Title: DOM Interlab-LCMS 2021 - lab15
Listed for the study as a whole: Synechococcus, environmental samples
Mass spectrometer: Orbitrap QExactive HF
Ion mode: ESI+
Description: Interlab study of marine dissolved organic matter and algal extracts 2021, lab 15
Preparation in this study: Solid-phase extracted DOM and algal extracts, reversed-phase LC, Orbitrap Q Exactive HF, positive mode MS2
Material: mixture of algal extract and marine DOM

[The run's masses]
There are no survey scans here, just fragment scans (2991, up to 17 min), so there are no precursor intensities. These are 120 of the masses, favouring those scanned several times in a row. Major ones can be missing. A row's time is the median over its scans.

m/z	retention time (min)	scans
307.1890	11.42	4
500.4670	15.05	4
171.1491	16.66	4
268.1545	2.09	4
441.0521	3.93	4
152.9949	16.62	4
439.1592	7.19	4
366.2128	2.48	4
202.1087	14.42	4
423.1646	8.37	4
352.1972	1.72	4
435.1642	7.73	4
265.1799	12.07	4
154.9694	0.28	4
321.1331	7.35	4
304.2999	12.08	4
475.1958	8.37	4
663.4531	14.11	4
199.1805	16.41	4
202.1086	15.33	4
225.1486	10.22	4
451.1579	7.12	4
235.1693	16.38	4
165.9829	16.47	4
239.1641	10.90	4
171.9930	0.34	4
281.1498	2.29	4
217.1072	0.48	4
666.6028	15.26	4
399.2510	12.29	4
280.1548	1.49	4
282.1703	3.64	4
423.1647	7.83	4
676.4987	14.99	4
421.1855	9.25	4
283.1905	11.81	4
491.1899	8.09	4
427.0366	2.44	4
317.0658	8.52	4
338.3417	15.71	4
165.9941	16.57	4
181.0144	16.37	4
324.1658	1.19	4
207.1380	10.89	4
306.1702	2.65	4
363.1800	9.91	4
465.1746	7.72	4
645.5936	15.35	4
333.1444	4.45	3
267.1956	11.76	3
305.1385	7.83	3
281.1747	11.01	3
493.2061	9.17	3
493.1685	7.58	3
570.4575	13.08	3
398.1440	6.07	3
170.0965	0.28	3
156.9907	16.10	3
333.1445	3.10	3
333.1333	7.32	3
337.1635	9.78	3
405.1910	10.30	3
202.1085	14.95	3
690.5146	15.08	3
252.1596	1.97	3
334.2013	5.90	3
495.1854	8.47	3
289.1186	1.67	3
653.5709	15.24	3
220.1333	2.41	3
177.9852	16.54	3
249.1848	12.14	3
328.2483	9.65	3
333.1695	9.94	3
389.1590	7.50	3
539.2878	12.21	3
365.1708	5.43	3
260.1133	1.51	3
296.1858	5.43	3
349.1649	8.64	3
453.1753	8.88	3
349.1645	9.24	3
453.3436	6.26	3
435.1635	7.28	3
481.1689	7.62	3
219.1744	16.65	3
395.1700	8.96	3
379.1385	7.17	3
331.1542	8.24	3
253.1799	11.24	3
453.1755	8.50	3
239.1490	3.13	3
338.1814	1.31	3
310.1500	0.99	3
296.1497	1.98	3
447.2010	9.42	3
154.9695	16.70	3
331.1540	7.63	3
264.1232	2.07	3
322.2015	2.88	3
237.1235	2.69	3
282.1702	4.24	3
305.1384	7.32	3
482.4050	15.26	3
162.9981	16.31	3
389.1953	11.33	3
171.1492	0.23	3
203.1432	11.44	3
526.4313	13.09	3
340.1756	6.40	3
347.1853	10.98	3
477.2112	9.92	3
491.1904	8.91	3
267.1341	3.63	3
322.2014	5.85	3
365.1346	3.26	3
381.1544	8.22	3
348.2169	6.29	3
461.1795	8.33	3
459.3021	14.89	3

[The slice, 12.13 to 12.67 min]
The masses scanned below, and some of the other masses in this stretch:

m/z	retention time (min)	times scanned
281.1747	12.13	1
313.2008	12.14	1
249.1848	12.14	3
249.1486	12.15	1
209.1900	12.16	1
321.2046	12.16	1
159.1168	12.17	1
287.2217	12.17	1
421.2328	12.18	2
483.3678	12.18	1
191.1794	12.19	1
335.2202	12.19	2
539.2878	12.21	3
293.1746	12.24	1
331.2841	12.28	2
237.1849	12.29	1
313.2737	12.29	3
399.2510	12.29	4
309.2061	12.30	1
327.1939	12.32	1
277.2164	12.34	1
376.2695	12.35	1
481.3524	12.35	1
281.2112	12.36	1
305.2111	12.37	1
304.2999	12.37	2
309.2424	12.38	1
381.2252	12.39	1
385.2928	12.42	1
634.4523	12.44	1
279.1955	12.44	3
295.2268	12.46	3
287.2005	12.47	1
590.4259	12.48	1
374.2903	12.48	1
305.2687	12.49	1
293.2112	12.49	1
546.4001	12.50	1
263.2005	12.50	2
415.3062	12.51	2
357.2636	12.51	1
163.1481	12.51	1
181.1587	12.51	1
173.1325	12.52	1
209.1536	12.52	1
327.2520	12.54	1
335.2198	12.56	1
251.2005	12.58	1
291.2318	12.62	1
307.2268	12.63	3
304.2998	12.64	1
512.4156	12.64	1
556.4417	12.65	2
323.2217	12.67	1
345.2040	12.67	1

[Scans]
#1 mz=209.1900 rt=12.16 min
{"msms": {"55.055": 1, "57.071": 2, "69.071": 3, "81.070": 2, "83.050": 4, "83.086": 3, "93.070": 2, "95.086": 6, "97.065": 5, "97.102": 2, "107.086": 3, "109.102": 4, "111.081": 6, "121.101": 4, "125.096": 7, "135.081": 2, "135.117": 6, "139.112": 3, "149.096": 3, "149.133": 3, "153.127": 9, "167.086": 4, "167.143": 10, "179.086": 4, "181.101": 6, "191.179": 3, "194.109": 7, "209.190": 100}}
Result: The ion is C14H25O+.
Structure candidates for C14H26O2 [M+H-H2O]+, most likely first: 2,4,7,9-Tetramethyl-5-decyne-4,7-diol, CC(C)CC(C)(O)C#CC(C)(O)CC(C)C: 0.20; other: 0.80
Assigned peaks: m/z 55.055 C4H7+ (C10H18O lost); m/z 57.071 C4H9+ (C10H16O lost); m/z 69.071 C5H9+ (C9H16O lost); m/z 81.070 C6H9+ (C8H16O lost); m/z 83.050 C5H7O+ (C9H18 lost); m/z 83.086 C6H11+ (C8H14O lost); m/z 93.070 C7H9+ (C7H16O lost); m/z 95.086 C7H11+ (C7H14O lost); m/z 97.065 C6H9O+ (C8H16 lost); m/z 97.102 C7H13+ (C7H12O lost); m/z 107.086 C8H11+ (C6H14O lost); m/z 109.102 C8H13+ (C6H12O lost); m/z 111.081 C7H11O+ (C7H14 lost); m/z 121.101 C9H13+ (C5H12O lost); m/z 125.096 C8H13O+ (C6H12 lost); m/z 135.117 C10H15+ (C4H10O lost); m/z 139.112 C9H15O+ (C5H10 lost); m/z 149.133 C11H17+ (C3H8O lost); m/z 153.127 C10H17O+ (C4H8 lost); m/z 167.143 C11H19O+ (C3H6 lost); m/z 191.179 C14H23+ (H2O lost); m/z 209.190 precursor

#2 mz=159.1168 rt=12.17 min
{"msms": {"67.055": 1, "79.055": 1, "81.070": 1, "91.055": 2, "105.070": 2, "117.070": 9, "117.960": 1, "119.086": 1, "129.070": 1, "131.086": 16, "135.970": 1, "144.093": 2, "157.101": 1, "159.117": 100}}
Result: The ion is C12H15+.
Assigned peaks: m/z 67.055 C5H7+ (C7H8 lost); m/z 81.070 C6H9+ (C6H6 lost); m/z 91.055 C7H7+ (C5H8 lost); m/z 105.070 C8H9+ (C4H6 lost); m/z 117.070 C9H9+ (C3H6 lost); m/z 131.086 C10H11+ (C2H4 lost); m/z 144.093 C11H12+•; m/z 159.117 precursor

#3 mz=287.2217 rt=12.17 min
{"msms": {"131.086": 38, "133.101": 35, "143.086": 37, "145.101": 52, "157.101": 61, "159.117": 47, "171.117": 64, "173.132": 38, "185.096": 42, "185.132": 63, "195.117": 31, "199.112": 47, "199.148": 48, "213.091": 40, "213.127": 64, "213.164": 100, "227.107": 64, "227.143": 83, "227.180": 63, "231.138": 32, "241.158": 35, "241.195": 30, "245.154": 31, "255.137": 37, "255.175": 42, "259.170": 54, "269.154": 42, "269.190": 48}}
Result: C16H31O4+; most likely C16H30O4 as [M+H]+. No structure assigned.

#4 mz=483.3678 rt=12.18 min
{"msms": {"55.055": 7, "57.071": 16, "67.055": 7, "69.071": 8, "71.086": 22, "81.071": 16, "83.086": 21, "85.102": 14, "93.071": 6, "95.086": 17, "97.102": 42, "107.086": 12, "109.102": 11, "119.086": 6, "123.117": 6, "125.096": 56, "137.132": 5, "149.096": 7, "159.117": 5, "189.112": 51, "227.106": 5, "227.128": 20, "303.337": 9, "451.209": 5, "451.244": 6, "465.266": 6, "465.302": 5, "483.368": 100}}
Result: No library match. Formula candidates: C28H51O6+ 0.85. If right, neutral C28H50O6, [M+H]+. Assuming C28H51O6+: assigned ions: 227.128 C12H19O4+, 189.112 C9H17O4+, 159.117 C12H15+, 149.096 C10H13O+, 137.132 C10H17+, 125.096 C8H13O+, 123.117 C9H15+, 119.086 C9H11+, 109.102 C8H13+, 107.086 C8H11+, 97.102 C7H13+, 95.086 C7H11+, 93.071 C7H9+, 85.102 C6H13+, 83.086 C6H11+, 81.071 C6H9+, 71.086 C5H11+, 69.071 C5H9+, 67.055 C5H7+, 57.071 C4H9+, 55.055 C4H7+.

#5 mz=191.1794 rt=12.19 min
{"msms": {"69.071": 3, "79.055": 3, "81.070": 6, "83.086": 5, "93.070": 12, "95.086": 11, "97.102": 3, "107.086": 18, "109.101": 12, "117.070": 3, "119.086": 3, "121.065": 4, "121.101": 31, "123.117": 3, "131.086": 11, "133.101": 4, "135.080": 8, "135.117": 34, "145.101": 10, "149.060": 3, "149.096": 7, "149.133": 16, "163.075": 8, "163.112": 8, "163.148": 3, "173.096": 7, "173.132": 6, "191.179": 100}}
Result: The ion is C14H23+.
Assigned peaks: m/z 69.071 C5H9+ (C9H14 lost); m/z 79.055 C6H7+ (C8H16 lost); m/z 81.070 C6H9+ (C8H14 lost); m/z 83.086 C6H11+ (C8H12 lost); m/z 93.070 C7H9+ (C7H14 lost); m/z 95.086 C7H11+ (C7H12 lost); m/z 97.102 C7H13+ (C7H10 lost); m/z 107.086 C8H11+ (C6H12 lost); m/z 109.101 C8H13+ (C6H10 lost); m/z 119.086 C9H11+ (C5H12 lost); m/z 121.101 C9H13+ (C5H10 lost); m/z 123.117 C9H15+ (C5H8 lost); m/z 133.101 C10H13+ (C4H10 lost); m/z 135.117 C10H15+ (C4H8 lost); m/z 149.133 C11H17+ (C3H6 lost); m/z 163.148 C12H19+ (C2H4 lost); m/z 191.179 precursor

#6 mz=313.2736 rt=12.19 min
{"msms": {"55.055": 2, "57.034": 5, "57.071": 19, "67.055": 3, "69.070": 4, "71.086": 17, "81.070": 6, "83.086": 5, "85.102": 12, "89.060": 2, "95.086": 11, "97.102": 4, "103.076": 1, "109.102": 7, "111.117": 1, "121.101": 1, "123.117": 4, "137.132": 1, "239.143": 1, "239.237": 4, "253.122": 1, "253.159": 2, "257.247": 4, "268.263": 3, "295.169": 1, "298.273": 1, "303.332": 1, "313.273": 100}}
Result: The ion is C19H37O3+.
Assigned peaks: m/z 55.055 C4H7+; m/z 57.034 C3H5O+; m/z 57.071 C4H9+; m/z 67.055 C5H7+; m/z 69.070 C5H9+; m/z 71.086 C5H11+; m/z 81.070 C6H9+; m/z 83.086 C6H11+; m/z 85.102 C6H13+; m/z 95.086 C7H11+; m/z 97.102 C7H13+; m/z 103.076 C5H11O2+; m/z 109.102 C8H13+; m/z 111.117 C8H15+; m/z 121.101 C9H13+; m/z 123.117 C9H15+ (C10H22O3 lost); m/z 137.132 C10H17+ (C9H20O3 lost); m/z 313.273 precursor

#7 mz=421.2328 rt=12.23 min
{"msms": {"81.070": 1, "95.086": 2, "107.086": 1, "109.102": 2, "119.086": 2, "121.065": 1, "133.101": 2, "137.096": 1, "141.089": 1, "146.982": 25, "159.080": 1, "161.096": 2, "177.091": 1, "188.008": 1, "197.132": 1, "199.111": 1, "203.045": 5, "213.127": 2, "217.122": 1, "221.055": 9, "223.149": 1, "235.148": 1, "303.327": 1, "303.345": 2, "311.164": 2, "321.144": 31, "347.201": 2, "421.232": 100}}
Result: C18H39NaO7P+; most likely C18H39O7P as [M+Na]+. No structure assigned.
Structure candidates for C18H39O7P [M+Na]+, most likely first: Tri(butoxyethyl)phosphate, CCCCOCCOP(=O)(OCCOCCCC)OCCOCCCC: 0.16; other: 0.84
Assigned peaks: m/z 95.086 C7H11+; m/z 107.086 C8H11+; m/z 109.102 C8H13+; m/z 119.086 C9H11+; m/z 121.065 C8H9O+; m/z 133.101 C10H13+; m/z 146.982 C2H5NaO4P+; m/z 159.080 C11H11O+; m/z 161.096 C11H13O+; m/z 177.091 C11H13O2+; m/z 197.132 C15H17+; m/z 199.111 C14H15O+; m/z 203.045 C6H13NaO4P+; m/z 213.127 C15H17O+; m/z 221.055 C6H15NaO5P+; m/z 223.149 C17H19+; m/z 311.164 C13H28O6P+ (C5H11NaO lost); m/z 321.144 C12H27NaO6P+ (C6H12O lost); m/z 421.232 precursor

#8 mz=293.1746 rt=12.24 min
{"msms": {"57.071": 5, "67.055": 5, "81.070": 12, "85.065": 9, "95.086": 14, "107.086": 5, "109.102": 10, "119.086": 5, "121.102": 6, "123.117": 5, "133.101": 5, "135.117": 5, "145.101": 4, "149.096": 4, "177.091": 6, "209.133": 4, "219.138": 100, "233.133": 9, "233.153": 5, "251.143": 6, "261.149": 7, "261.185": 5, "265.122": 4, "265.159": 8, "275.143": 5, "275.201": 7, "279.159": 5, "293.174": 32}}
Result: The ion is C17H25O4+.
Assigned peaks: m/z 57.071 C4H9+; m/z 67.055 C5H7+; m/z 81.070 C6H9+; m/z 85.065 C5H9O+; m/z 95.086 C7H11+ (C10H14O4 lost); m/z 107.086 C8H11+ (C9H14O4 lost); m/z 109.102 C8H13+ (C9H12O4 lost); m/z 119.086 C9H11+ (C8H14O4 lost); m/z 121.102 C9H13+ (C8H12O4 lost); m/z 123.117 C9H15+ (C8H10O4 lost); m/z 133.101 C10H13+ (C7H12O4 lost); m/z 135.117 C10H15+ (C7H10O4 lost); m/z 177.091 C11H13O2+ (C6H12O2 lost); m/z 219.138 C14H19O2+ (C3H6O2 lost); m/z 261.149 C16H21O3+ (CH4O lost); m/z 279.159 C16H23O4+ (CH2 lost); m/z 293.174 precursor

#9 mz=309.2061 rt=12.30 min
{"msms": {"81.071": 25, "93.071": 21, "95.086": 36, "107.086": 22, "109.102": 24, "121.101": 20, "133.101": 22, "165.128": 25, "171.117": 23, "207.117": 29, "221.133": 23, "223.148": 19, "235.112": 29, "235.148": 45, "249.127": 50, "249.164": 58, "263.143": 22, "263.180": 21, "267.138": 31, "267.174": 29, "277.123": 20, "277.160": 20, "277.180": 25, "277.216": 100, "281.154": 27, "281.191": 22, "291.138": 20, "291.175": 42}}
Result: Best ion formula, uncertain: C18H29O4+. This spectrum alone may not be enough to confirm it.

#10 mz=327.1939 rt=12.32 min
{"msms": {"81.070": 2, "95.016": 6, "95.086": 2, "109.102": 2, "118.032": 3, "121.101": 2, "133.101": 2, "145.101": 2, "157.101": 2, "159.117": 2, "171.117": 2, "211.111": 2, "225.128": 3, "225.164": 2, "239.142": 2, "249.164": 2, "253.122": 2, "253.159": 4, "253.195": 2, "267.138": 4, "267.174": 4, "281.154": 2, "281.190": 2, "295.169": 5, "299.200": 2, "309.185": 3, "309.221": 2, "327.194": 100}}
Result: Best ion formula, uncertain: C19H28NaO3+. This ion alone may not settle the call.
Assigned peaks: m/z 81.070 C6H9+; m/z 95.086 C7H11+; m/z 109.102 C8H13+; m/z 121.101 C9H13+; m/z 133.101 C10H13+ (C9H15NaO3 lost); m/z 145.101 C11H13+ (C8H15NaO3 lost); m/z 157.101 C12H13+ (C7H15NaO3 lost); m/z 159.117 C12H15+ (C7H13NaO3 lost); m/z 171.117 C13H15+ (C6H13NaO3 lost); m/z 225.128 C16H17O+; m/z 225.164 C17H21+; m/z 249.164 C19H21+; m/z 253.159 C18H21O+; m/z 253.195 C19H25+; m/z 267.174 C19H23O+; m/z 327.194 precursor

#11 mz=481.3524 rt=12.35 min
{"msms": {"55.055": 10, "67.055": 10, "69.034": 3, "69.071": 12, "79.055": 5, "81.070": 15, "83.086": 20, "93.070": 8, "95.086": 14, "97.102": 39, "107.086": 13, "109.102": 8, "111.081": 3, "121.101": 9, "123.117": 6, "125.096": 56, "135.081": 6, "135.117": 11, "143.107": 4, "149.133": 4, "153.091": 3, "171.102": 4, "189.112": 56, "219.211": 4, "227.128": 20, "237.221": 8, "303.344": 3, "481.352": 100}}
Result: Best ion formula, uncertain: C28H49O6+.
Assigned peaks: m/z 55.055 C4H7+; m/z 67.055 C5H7+; m/z 69.034 C4H5O+; m/z 69.071 C5H9+; m/z 79.055 C6H7+; m/z 81.070 C6H9+; m/z 83.086 C6H11+; m/z 93.070 C7H9+; m/z 95.086 C7H11+; m/z 97.102 C7H13+; m/z 107.086 C8H11+; m/z 109.102 C8H13+; m/z 111.081 C7H11O+; m/z 121.101 C9H13+; m/z 123.117 C9H15+; m/z 125.096 C8H13O+; m/z 135.081 C9H11O+; m/z 135.117 C10H15+; m/z 143.107 C8H15O2+; m/z 149.133 C11H17+; m/z 153.091 C9H13O2+; m/z 171.102 C9H15O3+; m/z 189.112 C9H17O4+; m/z 219.211 C16H27+; m/z 227.128 C12H19O4+; m/z 237.221 C16H29O+; m/z 481.352 precursor

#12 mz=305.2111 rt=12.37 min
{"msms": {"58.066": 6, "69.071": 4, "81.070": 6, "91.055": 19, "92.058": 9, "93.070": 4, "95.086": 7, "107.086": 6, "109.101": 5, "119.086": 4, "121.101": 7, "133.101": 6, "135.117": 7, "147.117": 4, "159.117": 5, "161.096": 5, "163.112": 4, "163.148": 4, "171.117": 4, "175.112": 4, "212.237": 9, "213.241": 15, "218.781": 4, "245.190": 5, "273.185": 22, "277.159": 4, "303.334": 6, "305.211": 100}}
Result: The ion is C19H29O3+.
Assigned peaks: m/z 69.071 C5H9+; m/z 81.070 C6H9+; m/z 91.055 C7H7+; m/z 93.070 C7H9+; m/z 95.086 C7H11+; m/z 107.086 C8H11+ (C11H18O3 lost); m/z 109.101 C8H13+ (C11H16O3 lost); m/z 119.086 C9H11+ (C10H18O3 lost); m/z 121.101 C9H13+ (C10H16O3 lost); m/z 133.101 C10H13+ (C9H16O3 lost); m/z 135.117 C10H15+ (C9H14O3 lost); m/z 147.117 C11H15+ (C8H14O3 lost); m/z 159.117 C12H15+ (C7H14O3 lost); m/z 161.096 C11H13O+ (C8H16O2 lost); m/z 163.112 C11H15O+ (C8H14O2 lost); m/z 163.148 C12H19+ (C7H10O3 lost); m/z 171.117 C13H15+ (C6H14O3 lost); m/z 175.112 C12H15O+ (C7H14O2 lost); m/z 245.190 C17H25O+ (C2H4O2 lost); m/z 273.185 C18H25O2+ (CH4O lost); m/z 305.211 precursor

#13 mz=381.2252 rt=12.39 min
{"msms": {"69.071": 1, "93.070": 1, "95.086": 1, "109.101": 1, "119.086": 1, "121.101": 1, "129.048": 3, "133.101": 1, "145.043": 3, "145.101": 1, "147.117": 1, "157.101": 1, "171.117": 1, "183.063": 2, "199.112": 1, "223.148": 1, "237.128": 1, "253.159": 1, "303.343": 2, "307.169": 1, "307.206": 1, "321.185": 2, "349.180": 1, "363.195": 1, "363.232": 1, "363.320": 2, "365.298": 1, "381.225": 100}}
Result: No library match. No confident formula. Low-mass fragments fit 171.117 C13H15+, 147.117 C11H15+, 145.101 C11H13+, 133.101 C10H13+, 121.101 C9H13+, 119.086 C9H11+, 109.101 C8H13+, 95.086 C7H11+, 93.070 C7H9+, 69.071 C5H9+.

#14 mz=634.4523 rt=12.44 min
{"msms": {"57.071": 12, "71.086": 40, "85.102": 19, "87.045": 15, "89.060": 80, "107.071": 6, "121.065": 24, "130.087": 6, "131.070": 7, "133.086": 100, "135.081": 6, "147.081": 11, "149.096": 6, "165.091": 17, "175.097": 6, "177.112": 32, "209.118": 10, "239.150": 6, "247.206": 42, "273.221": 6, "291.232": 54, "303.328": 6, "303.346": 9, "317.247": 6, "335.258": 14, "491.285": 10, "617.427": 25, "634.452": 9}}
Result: The ion is C33H64NO10+.
Assigned peaks: m/z 57.071 C4H9+; m/z 71.086 C5H11+; m/z 85.102 C6H13+; m/z 87.045 C4H7O2+; m/z 89.060 C4H9O2+; m/z 107.071 C4H11O3+; m/z 121.065 C8H9O+; m/z 131.070 C6H11O3+; m/z 133.086 C6H13O3+; m/z 135.081 C9H11O+; m/z 147.081 C10H11O+; m/z 149.096 C10H13O+; m/z 165.091 C10H13O2+; m/z 175.097 C8H15O4+; m/z 177.112 C8H17O4+; m/z 209.118 C12H17O3+; m/z 239.150 C10H23O6+; m/z 247.206 C17H27O+; m/z 273.221 C19H29O+; m/z 291.232 C19H31O2+; m/z 335.258 C21H35O3+; m/z 491.285 C24H43O10+ (C9H21N lost); m/z 617.427 C33H61O10+ (NH3 lost); m/z 634.452 precursor

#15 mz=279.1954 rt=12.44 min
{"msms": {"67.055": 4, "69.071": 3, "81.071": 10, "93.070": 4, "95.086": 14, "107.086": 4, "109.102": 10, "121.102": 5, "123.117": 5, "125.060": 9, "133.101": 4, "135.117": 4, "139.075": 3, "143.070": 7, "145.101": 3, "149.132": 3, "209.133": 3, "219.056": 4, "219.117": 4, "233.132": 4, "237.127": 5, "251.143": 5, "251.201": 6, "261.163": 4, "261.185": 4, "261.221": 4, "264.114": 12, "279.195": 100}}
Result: The ion is C17H27O3+.
Assigned peaks: m/z 67.055 C5H7+; m/z 69.071 C5H9+; m/z 81.071 C6H9+ (C11H18O3 lost); m/z 93.070 C7H9+ (C10H18O3 lost); m/z 95.086 C7H11+ (C10H16O3 lost); m/z 107.086 C8H11+ (C9H16O3 lost); m/z 109.102 C8H13+ (C9H14O3 lost); m/z 121.102 C9H13+ (C8H14O3 lost); m/z 123.117 C9H15+ (C8H12O3 lost); m/z 125.060 C7H9O2+ (C10H18O lost); m/z 133.101 C10H13+ (C7H14O3 lost); m/z 135.117 C10H15+ (C7H12O3 lost); m/z 139.075 C8H11O2+ (C9H16O lost); m/z 143.070 C7H11O3+ (C10H16 lost); m/z 145.101 C11H13+ (C6H14O3 lost); m/z 149.132 C11H17+ (C6H10O3 lost); m/z 209.133 C16H17+; m/z 251.201 C16H27O2+ (CO lost); m/z 261.185 C17H25O2+ (H2O lost); m/z 279.195 precursor

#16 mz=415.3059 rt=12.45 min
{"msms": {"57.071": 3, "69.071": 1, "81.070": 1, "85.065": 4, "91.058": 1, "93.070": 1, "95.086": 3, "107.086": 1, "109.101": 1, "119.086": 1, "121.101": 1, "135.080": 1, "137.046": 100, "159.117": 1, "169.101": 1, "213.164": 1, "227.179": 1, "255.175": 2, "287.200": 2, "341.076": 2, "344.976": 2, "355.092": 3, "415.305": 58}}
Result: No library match. Formula candidates: C24H39N4O2+ 0.14. Low-mass fragments fit 137.046 C5H5N4O+.

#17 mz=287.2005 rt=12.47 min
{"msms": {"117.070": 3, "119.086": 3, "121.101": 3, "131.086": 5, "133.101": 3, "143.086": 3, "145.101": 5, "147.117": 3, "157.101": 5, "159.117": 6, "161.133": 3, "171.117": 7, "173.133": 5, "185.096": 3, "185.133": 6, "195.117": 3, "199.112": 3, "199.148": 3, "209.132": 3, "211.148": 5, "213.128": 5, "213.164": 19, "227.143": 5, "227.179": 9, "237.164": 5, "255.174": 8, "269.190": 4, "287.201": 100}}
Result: The ion is C19H27O2+.
Assigned peaks: m/z 117.070 C9H9+ (C10H18O2 lost); m/z 119.086 C9H11+ (C10H16O2 lost); m/z 121.101 C9H13+ (C10H14O2 lost); m/z 131.086 C10H11+ (C9H16O2 lost); m/z 133.101 C10H13+ (C9H14O2 lost); m/z 143.086 C11H11+ (C8H16O2 lost); m/z 145.101 C11H13+ (C8H14O2 lost); m/z 147.117 C11H15+ (C8H12O2 lost); m/z 157.101 C12H13+ (C7H14O2 lost); m/z 159.117 C12H15+ (C7H12O2 lost); m/z 161.133 C12H17+ (C7H10O2 lost); m/z 171.117 C13H15+ (C6H12O2 lost); m/z 173.133 C13H17+ (C6H10O2 lost); m/z 185.096 C13H13O+ (C6H14O lost); m/z 185.133 C14H17+ (C5H10O2 lost); m/z 199.112 C14H15O+ (C5H12O lost); m/z 199.148 C15H19+ (C4H8O2 lost); m/z 209.132 C16H17+; m/z 211.148 C16H19+ (C3H8O2 lost); m/z 213.128 C15H17O+ (C4H10O lost); m/z 213.164 C16H21+ (C3H6O2 lost); m/z 227.143 C16H19O+ (C3H8O lost); m/z 227.179 C17H23+ (C2H4O2 lost); m/z 237.164 C18H21+; m/z 255.174 C18H23O+ (CH4O lost); m/z 269.190 C19H25O+ (H2O lost); m/z 287.201 precursor

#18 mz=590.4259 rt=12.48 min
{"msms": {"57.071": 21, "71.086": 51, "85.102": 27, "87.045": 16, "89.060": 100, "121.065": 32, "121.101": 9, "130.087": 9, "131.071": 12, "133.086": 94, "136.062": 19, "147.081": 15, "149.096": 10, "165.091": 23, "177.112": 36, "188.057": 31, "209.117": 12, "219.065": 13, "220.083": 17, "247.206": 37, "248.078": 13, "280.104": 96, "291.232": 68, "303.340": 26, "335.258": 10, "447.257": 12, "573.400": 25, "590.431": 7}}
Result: The ion is C31H60NO9+.
Assigned peaks: m/z 57.071 C4H9+; m/z 71.086 C5H11+; m/z 85.102 C6H13+; m/z 87.045 C4H7O2+; m/z 121.065 C8H9O+; m/z 121.101 C9H13+; m/z 131.071 C6H11O3+; m/z 147.081 C10H11O+; m/z 149.096 C10H13O+; m/z 165.091 C10H13O2+; m/z 188.057 C7H10NO5+; m/z 209.117 C12H17O3+; m/z 219.065 C12H11O4+; m/z 220.083 C8H14NO6+; m/z 247.206 C17H27O+; m/z 248.078 C9H14NO7+; m/z 280.104 C10H18NO8+; m/z 291.232 C19H31O2+; m/z 573.400 C31H57O9+ (NH3 lost); m/z 590.431 precursor

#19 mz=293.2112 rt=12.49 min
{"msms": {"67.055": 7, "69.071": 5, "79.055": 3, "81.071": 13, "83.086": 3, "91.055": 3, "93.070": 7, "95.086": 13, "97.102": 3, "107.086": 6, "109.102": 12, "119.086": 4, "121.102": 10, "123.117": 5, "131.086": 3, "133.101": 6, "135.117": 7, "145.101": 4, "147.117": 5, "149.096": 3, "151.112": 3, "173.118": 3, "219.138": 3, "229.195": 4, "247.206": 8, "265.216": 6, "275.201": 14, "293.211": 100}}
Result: The ion is C18H29O3+. Possibly formed in the source.
Assigned peaks: m/z 67.055 C5H7+; m/z 69.071 C5H9+; m/z 79.055 C6H7+; m/z 81.071 C6H9+; m/z 83.086 C6H11+; m/z 91.055 C7H7+; m/z 93.070 C7H9+; m/z 95.086 C7H11+ (C11H18O3 lost); m/z 97.102 C7H13+ (C11H16O3 lost); m/z 107.086 C8H11+ (C10H18O3 lost); m/z 109.102 C8H13+ (C10H16O3 lost); m/z 119.086 C9H11+ (C9H18O3 lost); m/z 121.102 C9H13+ (C9H16O3 lost); m/z 123.117 C9H15+ (C9H14O3 lost); m/z 131.086 C10H11+ (C8H18O3 lost); m/z 133.101 C10H13+ (C8H16O3 lost); m/z 135.117 C10H15+ (C8H14O3 lost); m/z 145.101 C11H13+ (C7H16O3 lost); m/z 147.117 C11H15+ (C7H14O3 lost); m/z 149.096 C10H13O+ (C8H16O2 lost); m/z 151.112 C10H15O+ (C8H14O2 lost); m/z 173.118 C9H17O3+ (C9H12 lost); m/z 229.195 C17H25+ (CH2O2 + H2O lost); m/z 247.206 C17H27O+ (CH2O2 lost); m/z 265.216 C17H29O2+ (CO lost); m/z 275.201 C18H27O2+ (H2O lost); m/z 293.211 precursor

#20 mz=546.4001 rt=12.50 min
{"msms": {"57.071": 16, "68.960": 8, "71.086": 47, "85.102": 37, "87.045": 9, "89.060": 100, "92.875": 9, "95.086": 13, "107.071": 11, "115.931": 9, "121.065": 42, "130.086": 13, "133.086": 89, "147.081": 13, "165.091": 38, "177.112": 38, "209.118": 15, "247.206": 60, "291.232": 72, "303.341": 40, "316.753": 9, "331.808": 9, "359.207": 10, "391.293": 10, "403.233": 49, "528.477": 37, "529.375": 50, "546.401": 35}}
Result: The ion is C29H56NO8+. A better scan would help confirm this.
Assigned peaks: m/z 57.071 C4H9+; m/z 71.086 C5H11+; m/z 85.102 C6H13+; m/z 87.045 C4H7O2+; m/z 95.086 C7H11+; m/z 107.071 C4H11O3+; m/z 121.065 C8H9O+; m/z 147.081 C10H11O+; m/z 165.091 C10H13O2+; m/z 209.118 C12H17O3+; m/z 247.206 C17H27O+; m/z 291.232 C19H31O2+; m/z 359.207 C18H31O7+ (C11H25NO lost); m/z 403.233 C20H35O8+ (C9H21N lost); m/z 529.375 C29H53O8+ (NH3 lost); m/z 546.401 precursor

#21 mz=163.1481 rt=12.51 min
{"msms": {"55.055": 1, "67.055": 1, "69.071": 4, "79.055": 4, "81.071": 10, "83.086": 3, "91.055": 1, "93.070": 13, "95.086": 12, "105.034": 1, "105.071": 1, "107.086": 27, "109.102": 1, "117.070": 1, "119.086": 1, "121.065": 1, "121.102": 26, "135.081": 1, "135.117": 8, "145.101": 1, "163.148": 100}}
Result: The ion is C12H19+.
Assigned peaks: m/z 67.055 C5H7+ (C7H12 lost); m/z 69.071 C5H9+ (C7H10 lost); m/z 79.055 C6H7+ (C6H12 lost); m/z 81.071 C6H9+ (C6H10 lost); m/z 83.086 C6H11+ (C6H8 lost); m/z 93.070 C7H9+ (C5H10 lost); m/z 95.086 C7H11+ (C5H8 lost); m/z 107.086 C8H11+ (C4H8 lost); m/z 121.102 C9H13+ (C3H6 lost); m/z 135.117 C10H15+ (C2H4 lost); m/z 163.148 precursor

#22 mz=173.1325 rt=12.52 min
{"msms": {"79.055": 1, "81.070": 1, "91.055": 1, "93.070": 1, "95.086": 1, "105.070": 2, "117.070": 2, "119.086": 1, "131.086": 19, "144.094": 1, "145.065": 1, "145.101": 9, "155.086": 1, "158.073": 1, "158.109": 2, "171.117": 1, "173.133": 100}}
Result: The ion is C13H17+.
Assigned peaks: m/z 91.055 C7H7+ (C6H10 lost); m/z 93.070 C7H9+ (C6H8 lost); m/z 105.070 C8H9+ (C5H8 lost); m/z 117.070 C9H9+ (C4H8 lost); m/z 119.086 C9H11+ (C4H6 lost); m/z 131.086 C10H11+ (C3H6 lost); m/z 145.101 C11H13+ (C2H4 lost); m/z 158.109 C12H14+•; m/z 173.133 precursor

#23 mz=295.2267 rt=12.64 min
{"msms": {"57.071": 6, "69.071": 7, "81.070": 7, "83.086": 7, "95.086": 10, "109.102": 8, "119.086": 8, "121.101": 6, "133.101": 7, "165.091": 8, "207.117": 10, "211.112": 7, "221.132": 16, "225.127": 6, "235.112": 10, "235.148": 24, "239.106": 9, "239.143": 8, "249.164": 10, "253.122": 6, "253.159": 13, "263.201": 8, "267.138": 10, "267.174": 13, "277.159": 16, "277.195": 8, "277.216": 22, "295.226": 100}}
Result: Best ion formula, uncertain: C18H31O3+.

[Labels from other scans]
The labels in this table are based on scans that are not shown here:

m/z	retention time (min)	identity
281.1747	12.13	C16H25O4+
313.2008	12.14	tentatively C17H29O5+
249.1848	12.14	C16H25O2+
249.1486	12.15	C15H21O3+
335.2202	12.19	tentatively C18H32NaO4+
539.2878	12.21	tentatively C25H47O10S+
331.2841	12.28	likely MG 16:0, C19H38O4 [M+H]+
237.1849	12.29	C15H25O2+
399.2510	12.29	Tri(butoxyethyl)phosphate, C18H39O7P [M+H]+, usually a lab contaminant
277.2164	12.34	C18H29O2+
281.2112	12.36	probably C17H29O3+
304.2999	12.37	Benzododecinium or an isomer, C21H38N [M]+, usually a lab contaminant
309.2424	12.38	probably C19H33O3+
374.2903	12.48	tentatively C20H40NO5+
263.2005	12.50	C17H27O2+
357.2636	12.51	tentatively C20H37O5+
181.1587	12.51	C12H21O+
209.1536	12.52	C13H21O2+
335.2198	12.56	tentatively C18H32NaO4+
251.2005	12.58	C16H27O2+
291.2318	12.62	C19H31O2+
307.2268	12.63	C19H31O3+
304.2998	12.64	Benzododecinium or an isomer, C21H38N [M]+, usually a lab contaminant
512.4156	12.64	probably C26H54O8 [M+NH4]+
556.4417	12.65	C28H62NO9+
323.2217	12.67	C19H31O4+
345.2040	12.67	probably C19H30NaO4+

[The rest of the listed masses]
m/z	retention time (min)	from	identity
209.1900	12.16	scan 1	C14H25O+
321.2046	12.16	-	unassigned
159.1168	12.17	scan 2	C12H15+
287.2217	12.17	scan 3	probably C16H30O4 [M+H]+
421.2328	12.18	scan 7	probably C18H39O7P [M+Na]+
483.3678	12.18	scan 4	unassigned
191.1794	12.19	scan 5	C14H23+
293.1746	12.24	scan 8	C17H25O4+
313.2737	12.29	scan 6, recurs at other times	C19H37O3+ (perhaps background, or a peak's tail)
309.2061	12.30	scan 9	tentatively C18H29O4+
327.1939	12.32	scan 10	tentatively C19H28NaO3+
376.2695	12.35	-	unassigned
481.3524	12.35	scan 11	tentatively C28H49O6+
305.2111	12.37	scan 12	C19H29O3+
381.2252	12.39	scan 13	unassigned
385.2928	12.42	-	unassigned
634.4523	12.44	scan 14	C33H64NO10+
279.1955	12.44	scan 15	C17H27O3+
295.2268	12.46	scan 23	tentatively C18H31O3+
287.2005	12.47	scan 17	C19H27O2+
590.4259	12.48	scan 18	C31H60NO9+
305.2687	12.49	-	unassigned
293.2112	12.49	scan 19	C18H29O3+
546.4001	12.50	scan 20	probably C29H56NO8+
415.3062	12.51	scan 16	unassigned
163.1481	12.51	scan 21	C12H19+
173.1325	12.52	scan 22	C13H17+
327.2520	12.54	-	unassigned